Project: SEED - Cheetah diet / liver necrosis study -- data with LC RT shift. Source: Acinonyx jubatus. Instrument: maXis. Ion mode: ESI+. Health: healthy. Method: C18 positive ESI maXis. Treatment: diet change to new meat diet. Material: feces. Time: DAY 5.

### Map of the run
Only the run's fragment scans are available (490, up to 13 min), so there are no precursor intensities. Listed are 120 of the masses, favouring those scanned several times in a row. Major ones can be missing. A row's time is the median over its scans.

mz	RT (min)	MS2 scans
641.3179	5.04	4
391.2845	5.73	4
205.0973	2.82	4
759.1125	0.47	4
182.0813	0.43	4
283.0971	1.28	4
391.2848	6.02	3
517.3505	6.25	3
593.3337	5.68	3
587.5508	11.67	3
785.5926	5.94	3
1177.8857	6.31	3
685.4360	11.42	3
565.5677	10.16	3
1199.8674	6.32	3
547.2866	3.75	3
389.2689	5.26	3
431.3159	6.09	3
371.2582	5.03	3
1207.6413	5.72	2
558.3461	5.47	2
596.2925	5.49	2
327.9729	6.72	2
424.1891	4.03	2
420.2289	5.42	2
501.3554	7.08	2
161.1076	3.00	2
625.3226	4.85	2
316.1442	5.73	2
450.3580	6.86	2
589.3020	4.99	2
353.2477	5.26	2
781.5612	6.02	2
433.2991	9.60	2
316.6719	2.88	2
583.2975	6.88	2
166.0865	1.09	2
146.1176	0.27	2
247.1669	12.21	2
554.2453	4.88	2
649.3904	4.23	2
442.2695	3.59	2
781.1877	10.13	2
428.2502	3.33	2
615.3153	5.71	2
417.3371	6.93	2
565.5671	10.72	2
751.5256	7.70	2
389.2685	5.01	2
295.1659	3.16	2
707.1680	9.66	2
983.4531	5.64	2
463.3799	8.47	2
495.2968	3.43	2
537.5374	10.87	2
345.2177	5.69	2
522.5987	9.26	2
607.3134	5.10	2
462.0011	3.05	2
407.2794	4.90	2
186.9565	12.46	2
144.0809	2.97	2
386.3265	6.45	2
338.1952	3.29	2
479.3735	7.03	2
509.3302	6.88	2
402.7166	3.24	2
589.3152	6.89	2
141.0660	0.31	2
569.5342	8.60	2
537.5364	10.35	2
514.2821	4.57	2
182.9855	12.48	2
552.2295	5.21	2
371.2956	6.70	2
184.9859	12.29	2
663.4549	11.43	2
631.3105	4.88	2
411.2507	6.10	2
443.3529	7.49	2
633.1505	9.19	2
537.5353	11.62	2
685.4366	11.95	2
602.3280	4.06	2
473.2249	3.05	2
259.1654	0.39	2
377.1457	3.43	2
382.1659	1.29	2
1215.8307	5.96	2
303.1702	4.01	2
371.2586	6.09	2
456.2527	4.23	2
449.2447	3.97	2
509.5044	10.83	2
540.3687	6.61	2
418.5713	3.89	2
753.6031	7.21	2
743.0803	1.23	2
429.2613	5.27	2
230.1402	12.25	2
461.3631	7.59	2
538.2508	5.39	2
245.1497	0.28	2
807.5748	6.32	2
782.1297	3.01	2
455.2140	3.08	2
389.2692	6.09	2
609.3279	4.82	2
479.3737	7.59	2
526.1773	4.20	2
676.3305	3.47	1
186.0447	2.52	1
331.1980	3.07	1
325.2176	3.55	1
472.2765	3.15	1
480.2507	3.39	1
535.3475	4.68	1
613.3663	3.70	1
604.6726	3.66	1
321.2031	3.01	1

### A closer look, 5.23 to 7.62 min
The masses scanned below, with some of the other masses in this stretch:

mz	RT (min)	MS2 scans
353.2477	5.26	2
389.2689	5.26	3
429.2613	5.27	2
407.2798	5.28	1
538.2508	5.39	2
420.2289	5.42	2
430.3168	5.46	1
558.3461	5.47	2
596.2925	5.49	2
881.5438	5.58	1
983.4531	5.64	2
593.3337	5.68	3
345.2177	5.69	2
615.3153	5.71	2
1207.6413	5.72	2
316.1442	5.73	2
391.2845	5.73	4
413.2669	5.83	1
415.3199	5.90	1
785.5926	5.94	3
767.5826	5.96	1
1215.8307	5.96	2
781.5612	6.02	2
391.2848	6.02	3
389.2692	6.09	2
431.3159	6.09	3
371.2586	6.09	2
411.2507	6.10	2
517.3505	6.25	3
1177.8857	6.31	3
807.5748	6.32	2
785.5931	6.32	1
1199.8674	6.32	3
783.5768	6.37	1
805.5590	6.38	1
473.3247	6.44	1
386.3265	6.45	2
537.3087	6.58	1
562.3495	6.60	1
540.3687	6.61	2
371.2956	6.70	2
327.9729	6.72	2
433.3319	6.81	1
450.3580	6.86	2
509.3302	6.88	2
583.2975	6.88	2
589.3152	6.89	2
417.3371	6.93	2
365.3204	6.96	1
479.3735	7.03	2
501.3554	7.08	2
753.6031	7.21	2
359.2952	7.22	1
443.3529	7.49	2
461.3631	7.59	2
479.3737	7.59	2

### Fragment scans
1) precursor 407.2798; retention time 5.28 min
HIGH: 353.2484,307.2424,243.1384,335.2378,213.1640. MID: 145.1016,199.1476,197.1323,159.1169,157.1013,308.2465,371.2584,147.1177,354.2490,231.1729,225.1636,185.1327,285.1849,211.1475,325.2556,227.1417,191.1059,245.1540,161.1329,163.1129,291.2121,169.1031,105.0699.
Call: Assigned ions: 353.2484 C24H33O2+, 307.2424 C23H31+. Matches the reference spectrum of 3-alpha-7-beta-12-keto. Formula C24H38O5, ion [M+H]+, structure CC(CCC(=O)O)C1CCC2C3C(O)CC4CC(O)CCC4(C)C3CC(=O)C12C. Regioisomers cannot be ruled out by MS2. (Steroids and steroid derivatives)

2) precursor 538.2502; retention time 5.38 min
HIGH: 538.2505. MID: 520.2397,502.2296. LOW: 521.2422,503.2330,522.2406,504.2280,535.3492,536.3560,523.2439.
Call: Losses from the precursor: H2O to 520.2397, 2 H2O to 502.2296. Best ion formula, uncertain: C30H34F2N3O4+. This scan alone may not settle the call.
Possible structures for C30H33F2N3O4 [M+H]+ (probability):
  CC(C)(O)c1ccc(CN2CCC(c3ccc4ncc(C5CCC(=O)NC5=O)cc4c3F)C(C)(O)C2)cc1F 12%
  Cc1cccc(C(F)F)c1Oc1ccc(C(C)(C)O)cc1-c1cn(C)c(=O)c2[nH]c(C(=O)NC(C)(C)C)cc12 3%
  none of these 85%

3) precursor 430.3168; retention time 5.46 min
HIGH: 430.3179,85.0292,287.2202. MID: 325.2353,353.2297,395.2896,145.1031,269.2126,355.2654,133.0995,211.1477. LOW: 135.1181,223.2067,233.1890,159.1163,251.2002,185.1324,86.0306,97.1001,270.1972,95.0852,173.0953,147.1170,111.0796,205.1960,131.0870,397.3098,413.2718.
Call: Best ion formula, uncertain: C23H44NO6+. This scan alone may not settle the call.

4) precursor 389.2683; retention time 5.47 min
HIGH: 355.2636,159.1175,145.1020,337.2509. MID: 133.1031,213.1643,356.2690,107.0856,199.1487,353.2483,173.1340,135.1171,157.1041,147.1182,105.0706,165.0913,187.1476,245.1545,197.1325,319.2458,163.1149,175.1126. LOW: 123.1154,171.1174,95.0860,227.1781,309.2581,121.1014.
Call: Appears at about the same time as scan 1, and the two masses fit one molecule, C24H38O5, as [M+H]+ there and [M+H-H2O]+ here. So this ion is probably C24H37O4+.

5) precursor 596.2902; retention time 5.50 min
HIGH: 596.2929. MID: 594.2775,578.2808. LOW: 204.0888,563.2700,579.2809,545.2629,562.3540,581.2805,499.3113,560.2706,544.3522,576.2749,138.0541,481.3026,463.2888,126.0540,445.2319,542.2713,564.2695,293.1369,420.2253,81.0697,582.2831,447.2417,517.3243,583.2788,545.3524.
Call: Losses from the precursor: H2O to 578.2808, 2 H2O to 560.2706. Fragments with one fitting formula: 81.0697 C6H9+.

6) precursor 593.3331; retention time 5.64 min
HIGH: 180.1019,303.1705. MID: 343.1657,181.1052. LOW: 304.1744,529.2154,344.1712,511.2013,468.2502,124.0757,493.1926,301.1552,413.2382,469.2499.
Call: Assigned product ions: 468.2502 C26H34N3O5+, 343.1657 C19H23N2O4+, 303.1705 C17H23N2O3+, 301.1552 C17H21N2O3+, 180.1019 C10H14NO2+, 124.0757 C7H10NO+. [M+H]+ of C33H44N4O6; best candidate, uncertain: Urobilinogen, CCC1=C(C)C(Cc2[nH]c(Cc3[nH]c(CC4NC(=O)C(C)=C4CC)c(C)c3CCC(=O)O)c(CCC(=O)O)c2C)NC1=O. Likely class: Tetrapyrroles and derivatives.
Possible structures for C33H44N4O6 [M+H]+ (probability):
  Urobilinogen, CCC1=C(C)C(Cc2[nH]c(Cc3[nH]c(CC4NC(=O)C(C)=C4CC)c(C)c3CCC(=O)O)c(CCC(=O)O)c2C)NC1=O 63%
  CCC1=C(C)C(Cc2[nH]c(Cc3[nH]c(CC4NC(=O)C(CC)=C4C)c(C)c3CCC(=O)O)c(CCC(=O)O)c2C)NC1=O 6%
  none of these 31%

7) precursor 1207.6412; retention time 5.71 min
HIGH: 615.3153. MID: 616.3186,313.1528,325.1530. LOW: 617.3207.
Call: Appears at about the same time as scan 6, and together they fit one molecule, C33H44N4O6, as [M+H]+ there and [2M+Na]+ here. The ion is then C66H88N8NaO12+.

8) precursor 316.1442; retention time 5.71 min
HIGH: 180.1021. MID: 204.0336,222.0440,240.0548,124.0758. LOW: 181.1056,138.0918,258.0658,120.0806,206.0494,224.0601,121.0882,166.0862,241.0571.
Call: Probably not a sample metabolite as such: calcium adduct ion, CaC13H26NO5+.

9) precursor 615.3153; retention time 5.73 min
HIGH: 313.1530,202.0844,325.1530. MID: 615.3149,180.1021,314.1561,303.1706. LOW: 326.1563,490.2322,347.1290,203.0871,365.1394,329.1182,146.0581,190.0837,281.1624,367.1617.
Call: Appears at about the same time as scan 6, and together they fit one molecule, C33H44N4O6, as [M+H]+ there and [M+Na]+ here. Fragments: 325.1530 C17H22N2NaO3+, 313.1530 C16H22N2NaO3+, 202.0844 C10H13NNaO2+, 180.1021 C10H14NO2+. [M+Na]+ of C33H44N4O6; best candidate, uncertain: Urobilinogen, CCC1=C(C)C(Cc2[nH]c(Cc3[nH]c(CC4NC(=O)C(C)=C4CC)c(C)c3CCC(=O)O)c(CCC(=O)O)c2C)NC1=O. Likely class: Tetrapyrroles and derivatives.
Possible structures for C33H44N4O6 [M+Na]+ (probability):
  Urobilinogen, CCC1=C(C)C(Cc2[nH]c(Cc3[nH]c(CC4NC(=O)C(C)=C4CC)c(C)c3CCC(=O)O)c(CCC(=O)O)c2C)NC1=O 55%
  CCC1=C(C)C(Cc2[nH]c(Cc3[nH]c(CC4NC(=O)C(CC)=C4C)c(C)c3CCC(=O)O)c(CCC(=O)O)c2C)NC1=O 16%
  none of these 29%

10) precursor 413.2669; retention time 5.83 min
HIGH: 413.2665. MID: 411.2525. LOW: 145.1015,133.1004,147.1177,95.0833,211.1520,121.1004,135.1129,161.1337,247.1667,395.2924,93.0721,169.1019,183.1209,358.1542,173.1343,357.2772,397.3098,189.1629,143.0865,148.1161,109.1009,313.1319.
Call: Fragment formulas: 247.1667 C14H24NaO2+, 169.1019 C13H13+, 147.1177 C11H15+, 145.1015 C11H13+, 133.1004 C10H13+, 121.1004 C9H13+. Composition C24H38NaO4+; not identified further.

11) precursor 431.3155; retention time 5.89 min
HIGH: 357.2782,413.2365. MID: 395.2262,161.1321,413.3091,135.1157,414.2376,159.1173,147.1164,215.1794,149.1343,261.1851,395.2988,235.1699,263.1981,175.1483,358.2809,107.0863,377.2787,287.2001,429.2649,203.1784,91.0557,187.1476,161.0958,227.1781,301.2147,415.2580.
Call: Peaks explained: 357.2782 C24H37O2+, 261.1851 C17H25O2+, 215.1794 C16H23+, 161.1321 C12H17+, 159.1173 C12H15+, 147.1164 C11H15+. Best ion formula, uncertain: C27H43O4+.

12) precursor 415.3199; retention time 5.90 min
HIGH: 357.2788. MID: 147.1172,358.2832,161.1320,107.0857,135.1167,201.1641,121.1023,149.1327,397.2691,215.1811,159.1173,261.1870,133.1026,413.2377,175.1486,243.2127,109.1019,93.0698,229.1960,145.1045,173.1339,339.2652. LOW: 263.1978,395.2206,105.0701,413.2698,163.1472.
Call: Assigned ions: 357.2788 C24H37O2+, 201.1641 C15H21+, 161.1320 C12H17+, 147.1172 C11H15+, 135.1167 C10H15+, 107.0857 C8H11+. Tentatively CC(CCC(=O)OCCCO)C1CCC2C3CCC4CC(O)CCC4(C)C3CC(O)C12C or a related isomer (C27H46O5, [M+H-2H2O]+). Likely class: Steroids and steroid derivatives.
Possible structures (probability):
  CC(CCC(=O)OCCCO)C1CCC2C3CCC4CC(O)CCC4(C)C3CC(O)C12C as [M+H-2H2O]+ 31%
  CC(CCC(=O)OCCCO)C1CCC2C3C(O)CC4CC(O)CCC4(C)C3CCC12C as [M+H-2H2O]+ 14%
  C=CCOC(=O)CCC(C)C1CCC2C3CCC4CC(O)CCC4(C)C3CC(O)C12C as [M+H-H2O]+ 7%
  COCCOC(=O)CCC(C)C1CCC2C3CCC4CC(O)CCC4(C)C3CC(O)C12C as [M+H-2H2O]+ 3%
  none of these 45%

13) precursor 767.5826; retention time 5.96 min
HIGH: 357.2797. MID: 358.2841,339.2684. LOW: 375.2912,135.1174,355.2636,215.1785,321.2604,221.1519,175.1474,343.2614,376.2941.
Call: Fragment formulas: 375.2912 C24H39O3+, 357.2797 C24H37O2+, 339.2684 C24H35O+, 135.1174 C10H15+. C48H79O7+; most likely C48H78O7 as [M+H]+. No structure assigned. Likely class: Steroids and steroid derivatives.
Possible structures for C48H78O7 [M+H]+ (probability):
  CC(CCC(=O)OC1CCC2(C)C(C1)CC(O)C1C2CCC2(C)C(C(C)CCC(=O)O)CCC12)C1CCC2C3C(O)CC4CC(O)CCC4(C)C3CCC12C 12%
  CC(CCC(=O)OC1CCC2(C)C(CCC3C2CC(O)C2(C)C(C(C)CCC(=O)O)CCC32)C1)C1CCC2C3CCC4CC(O)CCC4(C)C3CC(O)C12C 8%
  CC(CCC(=O)O)C1CCC2C3C(O)CC4CC(OC(=O)CCC(C)C5CCC6C7CCC8CC(O)CCC8(C)C7CC(O)C56C)CCC4(C)C3CCC12C 3%
  CC(CCC(=O)OC1CCC2(C)C(C1)CC(O)C1C2CCC2(C)C(C(C)CCC(=O)O)CCC12)C1CCC2C3CC(O)C4CC(O)CCC4(C)C3CCC12C 3%
  CC(CCC(=O)OC1CC2CC(O)CCC2(C)C2CCC3(C)C(C(C)CCC(=O)O)CCC3C12)C1CCC2C3C(O)CC4CC(O)CCC4(C)C3CCC12C 3%
  none of these 71%

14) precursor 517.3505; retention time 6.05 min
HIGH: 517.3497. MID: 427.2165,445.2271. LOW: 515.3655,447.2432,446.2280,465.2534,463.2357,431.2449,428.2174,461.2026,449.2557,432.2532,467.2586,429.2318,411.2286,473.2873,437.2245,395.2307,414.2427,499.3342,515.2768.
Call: Best ion formula, uncertain: C31H49O6+. This scan alone may not settle the call.

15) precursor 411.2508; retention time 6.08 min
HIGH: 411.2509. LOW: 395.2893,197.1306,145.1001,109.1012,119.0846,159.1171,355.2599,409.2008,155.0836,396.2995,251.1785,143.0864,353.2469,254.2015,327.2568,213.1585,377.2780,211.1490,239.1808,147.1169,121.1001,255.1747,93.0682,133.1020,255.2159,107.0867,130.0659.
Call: Fragment formulas: 355.2599 C22H36NaO2+, 159.1171 C12H15+, 109.1012 C8H13+. Best ion formula, uncertain: C24H36NaO4+.

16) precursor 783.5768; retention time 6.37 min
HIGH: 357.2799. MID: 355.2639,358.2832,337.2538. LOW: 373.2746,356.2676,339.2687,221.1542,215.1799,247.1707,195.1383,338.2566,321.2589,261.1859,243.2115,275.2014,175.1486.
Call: Fragments: 357.2799 C24H37O2+, 355.2639 C24H35O2+. Tentatively CC(CCC(=O)O)C1CCC2C3C(O)CC4CC(OC(=O)CCC(C)C5CCC6C7C(O)CC8CC(O)CCC8(C)C7CC(O)C56C)CCC4(C)C3CCC12C or a related isomer (C48H78O8, [M+H]+).
Possible structures for C48H78O8 [M+H]+ (probability):
  CC(CCC(=O)O)C1CCC2C3C(O)CC4CC(OC(=O)CCC(C)C5CCC6C7C(O)CC8CC(O)CCC8(C)C7CC(O)C56C)CCC4(C)C3CCC12C 38%
  CC(CCC(=O)OC1CCC2(C)C(C1)CC(O)C1C2CC(O)C2(C)C(C(C)CCC(=O)O)CCC12)C1CCC2C3CCC4CC(O)CCC4(C)C3CC(O)C12C 10%
  CC(CCC(=O)OC1CCC2(C)C(C1)CC(O)C1C2CC(O)C2(C)C(C(C)CCC(=O)O)CCC12)C1CCC2C3C(O)CC4CC(O)CCC4(C)C3CCC12C 7%
  none of these 45%

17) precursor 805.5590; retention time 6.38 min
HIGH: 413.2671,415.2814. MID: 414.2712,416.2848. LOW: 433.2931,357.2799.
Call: Elutes with scan 16, and the two masses fit one molecule, C48H78O8, as [M+H]+ there and [M+Na]+ here. Tentatively CC(CCC(=O)O)C1CCC2C3C(O)CC4CC(OC(=O)CCC(C)C5CCC6C7C(O)CC8CC(O)CCC8(C)C7CC(O)C56C)CCC4(C)C3CCC12C or a related isomer (C48H78O8, [M+Na]+). Another ion of the same compound would help confirm this.

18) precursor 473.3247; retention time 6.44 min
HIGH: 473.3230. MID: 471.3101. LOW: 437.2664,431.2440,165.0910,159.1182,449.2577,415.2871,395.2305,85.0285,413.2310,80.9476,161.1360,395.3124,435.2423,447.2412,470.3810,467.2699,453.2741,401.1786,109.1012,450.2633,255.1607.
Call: Composition C27H46NaO5+; not identified further. This scan alone may not settle the call.

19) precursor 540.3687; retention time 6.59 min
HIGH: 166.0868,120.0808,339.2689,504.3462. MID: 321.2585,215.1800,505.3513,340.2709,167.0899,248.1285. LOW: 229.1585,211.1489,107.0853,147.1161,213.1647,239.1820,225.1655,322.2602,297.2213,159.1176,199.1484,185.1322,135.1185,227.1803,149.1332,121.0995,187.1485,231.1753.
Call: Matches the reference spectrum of Phe-DCA. Formula C33H49NO5, ion [M+H]+, structure CC(CCC(=O)NC(Cc1ccccc1)C(=O)O)C1CCC2C3CCC4CC(O)CCC4(C)C3CC(O)C12C. The isomer Phenylalanine conjugated chenodeoxycholic acid (CC(CCC(=O)NC(Cc1ccccc1)C(=O)O)C1CCC2C3C(O)CC4CC(O)CCC4(C)C3CCC12C) fits about as well.

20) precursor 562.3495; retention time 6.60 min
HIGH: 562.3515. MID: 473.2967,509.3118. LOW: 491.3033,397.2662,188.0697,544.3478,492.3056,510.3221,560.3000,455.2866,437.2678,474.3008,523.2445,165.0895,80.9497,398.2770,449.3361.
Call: Comes out with scan 19, and the two masses fit one molecule, C33H49NO5, as [M+H]+ there and [M+Na]+ here. The ion is then C33H49NNaO5+.

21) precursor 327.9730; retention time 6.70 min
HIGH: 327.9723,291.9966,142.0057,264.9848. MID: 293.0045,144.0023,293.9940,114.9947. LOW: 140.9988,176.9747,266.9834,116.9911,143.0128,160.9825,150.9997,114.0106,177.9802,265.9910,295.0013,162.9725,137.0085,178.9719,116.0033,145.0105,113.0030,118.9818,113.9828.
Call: Losses from the precursor: HCl to 291.9966. Assigned ions: 291.9966 C9H5ClF6NO+, 264.9848 C8H4ClF6O+, 144.0023 C3H5ClF2NO+, 142.0057 C6H5ClNO+, 114.9947 C5H4ClO+, 114.0106 C5H5ClN+. C9H6Cl2F6NO+; most likely C9H5Cl2F6NO as [M+H]+. No structure assigned.
Possible structures for C9H5Cl2F6NO [M+H]+ (probability):
  2,5-dichloro-4-(1,1,2,3,3,3-hexafluoropropoxy)aniline, Nc1cc(Cl)c(OC(F)(F)C(F)C(F)(F)F)cc1Cl 48%
  Nc1c(Cl)cc(OC(F)(F)C(F)C(F)(F)F)cc1Cl (in silico) 3%
  none of these 49%

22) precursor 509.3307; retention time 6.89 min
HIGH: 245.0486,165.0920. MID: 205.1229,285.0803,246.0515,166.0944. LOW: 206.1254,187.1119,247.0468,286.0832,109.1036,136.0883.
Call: Assigned ions: 285.0803 C13H17O5S+, 245.0486 C10H13O5S+, 205.1229 C13H17O2+, 165.0920 C10H13O2+. C29H49O5S+; most likely C29H48O5S as [M+H]+. No structure assigned.
Possible structures for C29H48O5S [M+H]+ (probability):
  Cc1c(C)c2c(c(C)c1OS(=O)(=O)O)CCC(C)(C=CCC(C)CCCC(C)CCCC(C)C)O2 (in silico) 10%
  none of these 90%

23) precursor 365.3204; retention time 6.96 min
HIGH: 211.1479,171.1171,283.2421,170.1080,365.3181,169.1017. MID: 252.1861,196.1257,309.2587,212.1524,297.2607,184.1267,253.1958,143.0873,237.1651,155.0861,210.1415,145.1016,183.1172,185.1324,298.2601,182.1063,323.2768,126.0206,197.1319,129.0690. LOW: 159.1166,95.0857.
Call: Losses from the precursor: C4H8 to 309.2587. Peaks explained: 211.1479 C16H19+, 171.1171 C13H15+. Best ion formula, uncertain: C27H41+.
Possible structures (probability):
  Cc1cc2c(c3c1C(C(C)CCCC(C)C)CC3)CCC1CC(O)CCC21C as [M+H-H2O]+ 9%
  Cc1c2c(cc3c1CCC1(C)C3CCC1C(C)CCCC(C)C)C=CCC2 as [M+H]+ 5%
  none of these 86%

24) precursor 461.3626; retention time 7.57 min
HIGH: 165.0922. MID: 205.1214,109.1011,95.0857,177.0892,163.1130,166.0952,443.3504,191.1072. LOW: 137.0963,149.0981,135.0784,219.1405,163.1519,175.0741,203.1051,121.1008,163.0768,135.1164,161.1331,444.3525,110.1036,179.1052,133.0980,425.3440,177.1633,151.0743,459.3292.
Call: Composition C29H49O4+; not identified further. This scan alone may not settle the call.

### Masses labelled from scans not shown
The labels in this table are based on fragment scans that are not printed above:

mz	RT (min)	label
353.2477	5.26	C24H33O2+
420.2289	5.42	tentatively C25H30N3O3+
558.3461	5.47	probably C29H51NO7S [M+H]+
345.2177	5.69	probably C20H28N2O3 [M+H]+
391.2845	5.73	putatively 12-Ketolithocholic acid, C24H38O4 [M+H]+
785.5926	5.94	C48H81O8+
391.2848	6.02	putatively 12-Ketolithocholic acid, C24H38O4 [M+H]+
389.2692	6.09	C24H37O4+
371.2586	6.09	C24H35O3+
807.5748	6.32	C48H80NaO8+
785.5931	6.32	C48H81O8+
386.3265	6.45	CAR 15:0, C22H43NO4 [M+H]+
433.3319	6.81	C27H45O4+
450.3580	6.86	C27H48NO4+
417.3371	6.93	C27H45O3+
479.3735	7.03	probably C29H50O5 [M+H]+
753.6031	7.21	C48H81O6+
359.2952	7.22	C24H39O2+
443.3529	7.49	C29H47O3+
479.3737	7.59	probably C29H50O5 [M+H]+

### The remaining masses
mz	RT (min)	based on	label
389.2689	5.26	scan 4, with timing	probably [M+H-H2O]+ of the molecule that gives 407.2798 (putatively 3-alpha-7-beta-12-keto)
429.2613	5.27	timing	probably [M+Na]+ of the molecule that gives 407.2798 (putatively 3-alpha-7-beta-12-keto)
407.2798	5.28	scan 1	putatively 3-alpha-7-beta-12-keto, C24H38O5 [M+H]+
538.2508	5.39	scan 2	tentatively C30H34F2N3O4+
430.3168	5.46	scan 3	tentatively C23H44NO6+
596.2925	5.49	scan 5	unknown
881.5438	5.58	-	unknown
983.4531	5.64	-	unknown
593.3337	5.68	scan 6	tentatively Urobilinogen, C33H44N4O6 [M+H]+
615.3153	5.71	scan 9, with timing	probably [M+Na]+ of the molecule that gives 593.3337 (tentatively Urobilinogen)
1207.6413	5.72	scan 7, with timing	probably [2M+Na]+ of the molecule that gives 593.3337 (tentatively Urobilinogen)
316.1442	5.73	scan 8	probably a calcium adduct ion
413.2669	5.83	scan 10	probably C24H38NaO4+
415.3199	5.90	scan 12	tentatively CC(CCC(=O)OCCCO)C1CCC2C3CCC4CC(O)CCC4(C)C3CC(O)C12C or an isomer, C27H46O5 [M+H-2H2O]+
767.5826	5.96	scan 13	probably C48H78O7 [M+H]+
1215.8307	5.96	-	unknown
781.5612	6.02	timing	probably [2M+H]+ of the molecule that gives 391.2848 (putatively 12-Ketolithocholic acid)
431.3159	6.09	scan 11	tentatively C27H43O4+
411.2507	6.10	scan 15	tentatively C24H36NaO4+
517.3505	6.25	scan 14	tentatively C31H49O6+
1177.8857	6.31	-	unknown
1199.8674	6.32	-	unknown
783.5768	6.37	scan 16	tentatively CC(CCC(=O)O)C1CCC2C3C(O)CC4CC(OC(=O)CCC(C)C5CCC6C7C(O)CC8CC(O)CCC8(C)C7CC(O)C56C)CCC4(C)C3CCC12C or an isomer, C48H78O8 [M+H]+
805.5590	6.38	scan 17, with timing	probably [M+Na]+ of the molecule that gives 783.5768 (C48H78O8)
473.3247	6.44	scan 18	probably C27H46NaO5+
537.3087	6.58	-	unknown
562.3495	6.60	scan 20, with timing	probably [M+Na]+ of the molecule that gives 540.3687 (putatively Phe-DCA or an isomer)
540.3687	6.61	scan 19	putatively Phe-DCA or an isomer, C33H49NO5 [M+H]+
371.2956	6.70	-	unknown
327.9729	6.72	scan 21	probably C9H5Cl2F6NO [M+H]+
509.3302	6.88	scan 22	probably C29H48O5S [M+H]+
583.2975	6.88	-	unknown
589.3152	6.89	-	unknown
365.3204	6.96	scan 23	tentatively C27H41+
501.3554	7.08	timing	probably [M+Na]+ of the molecule that gives 479.3735 (C29H50O5)
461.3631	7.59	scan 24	probably C29H49O4+

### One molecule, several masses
- At 5.28 min, 3 masses probably come from one molecule, putatively 3-alpha-7-beta-12-keto (C24H38O5): 407.2798 [M+H]+, 429.2613 [M+Na]+ and 389.2689 [M+H-H2O]+.
- At 5.68 min, 3 masses probably come from one molecule, tentatively Urobilinogen (C33H44N4O6): 593.3337 [M+H]+, 615.3153 [M+Na]+ and 1207.6413 [2M+Na]+.
- At 6.02 min, 2 masses probably come from one molecule, putatively 12-Ketolithocholic acid (C24H38O4): 391.2848 [M+H]+ and 781.5612 [2M+H]+.
- At 6.37 min, 2 masses probably come from one molecule, tentatively CC(CCC(=O)O)C1CCC2C3C(O)CC4CC(OC(=O)CCC(C)C5CCC6C7C(O)CC8CC(O)CCC8(C)C7CC(O)C56C)CCC4(C)C3CCC12C or an isomer (C48H78O8): 783.5768 [M+H]+ and 805.5590 [M+Na]+.
- At 6.61 min, 2 masses probably come from one molecule, putatively Phe-DCA or an isomer (C33H49NO5): 540.3687 [M+H]+ and 562.3495 [M+Na]+.
- At 7.03 min, 2 masses probably come from one molecule, C29H50O5: 479.3735 [M+H]+ and 501.3554 [M+Na]+.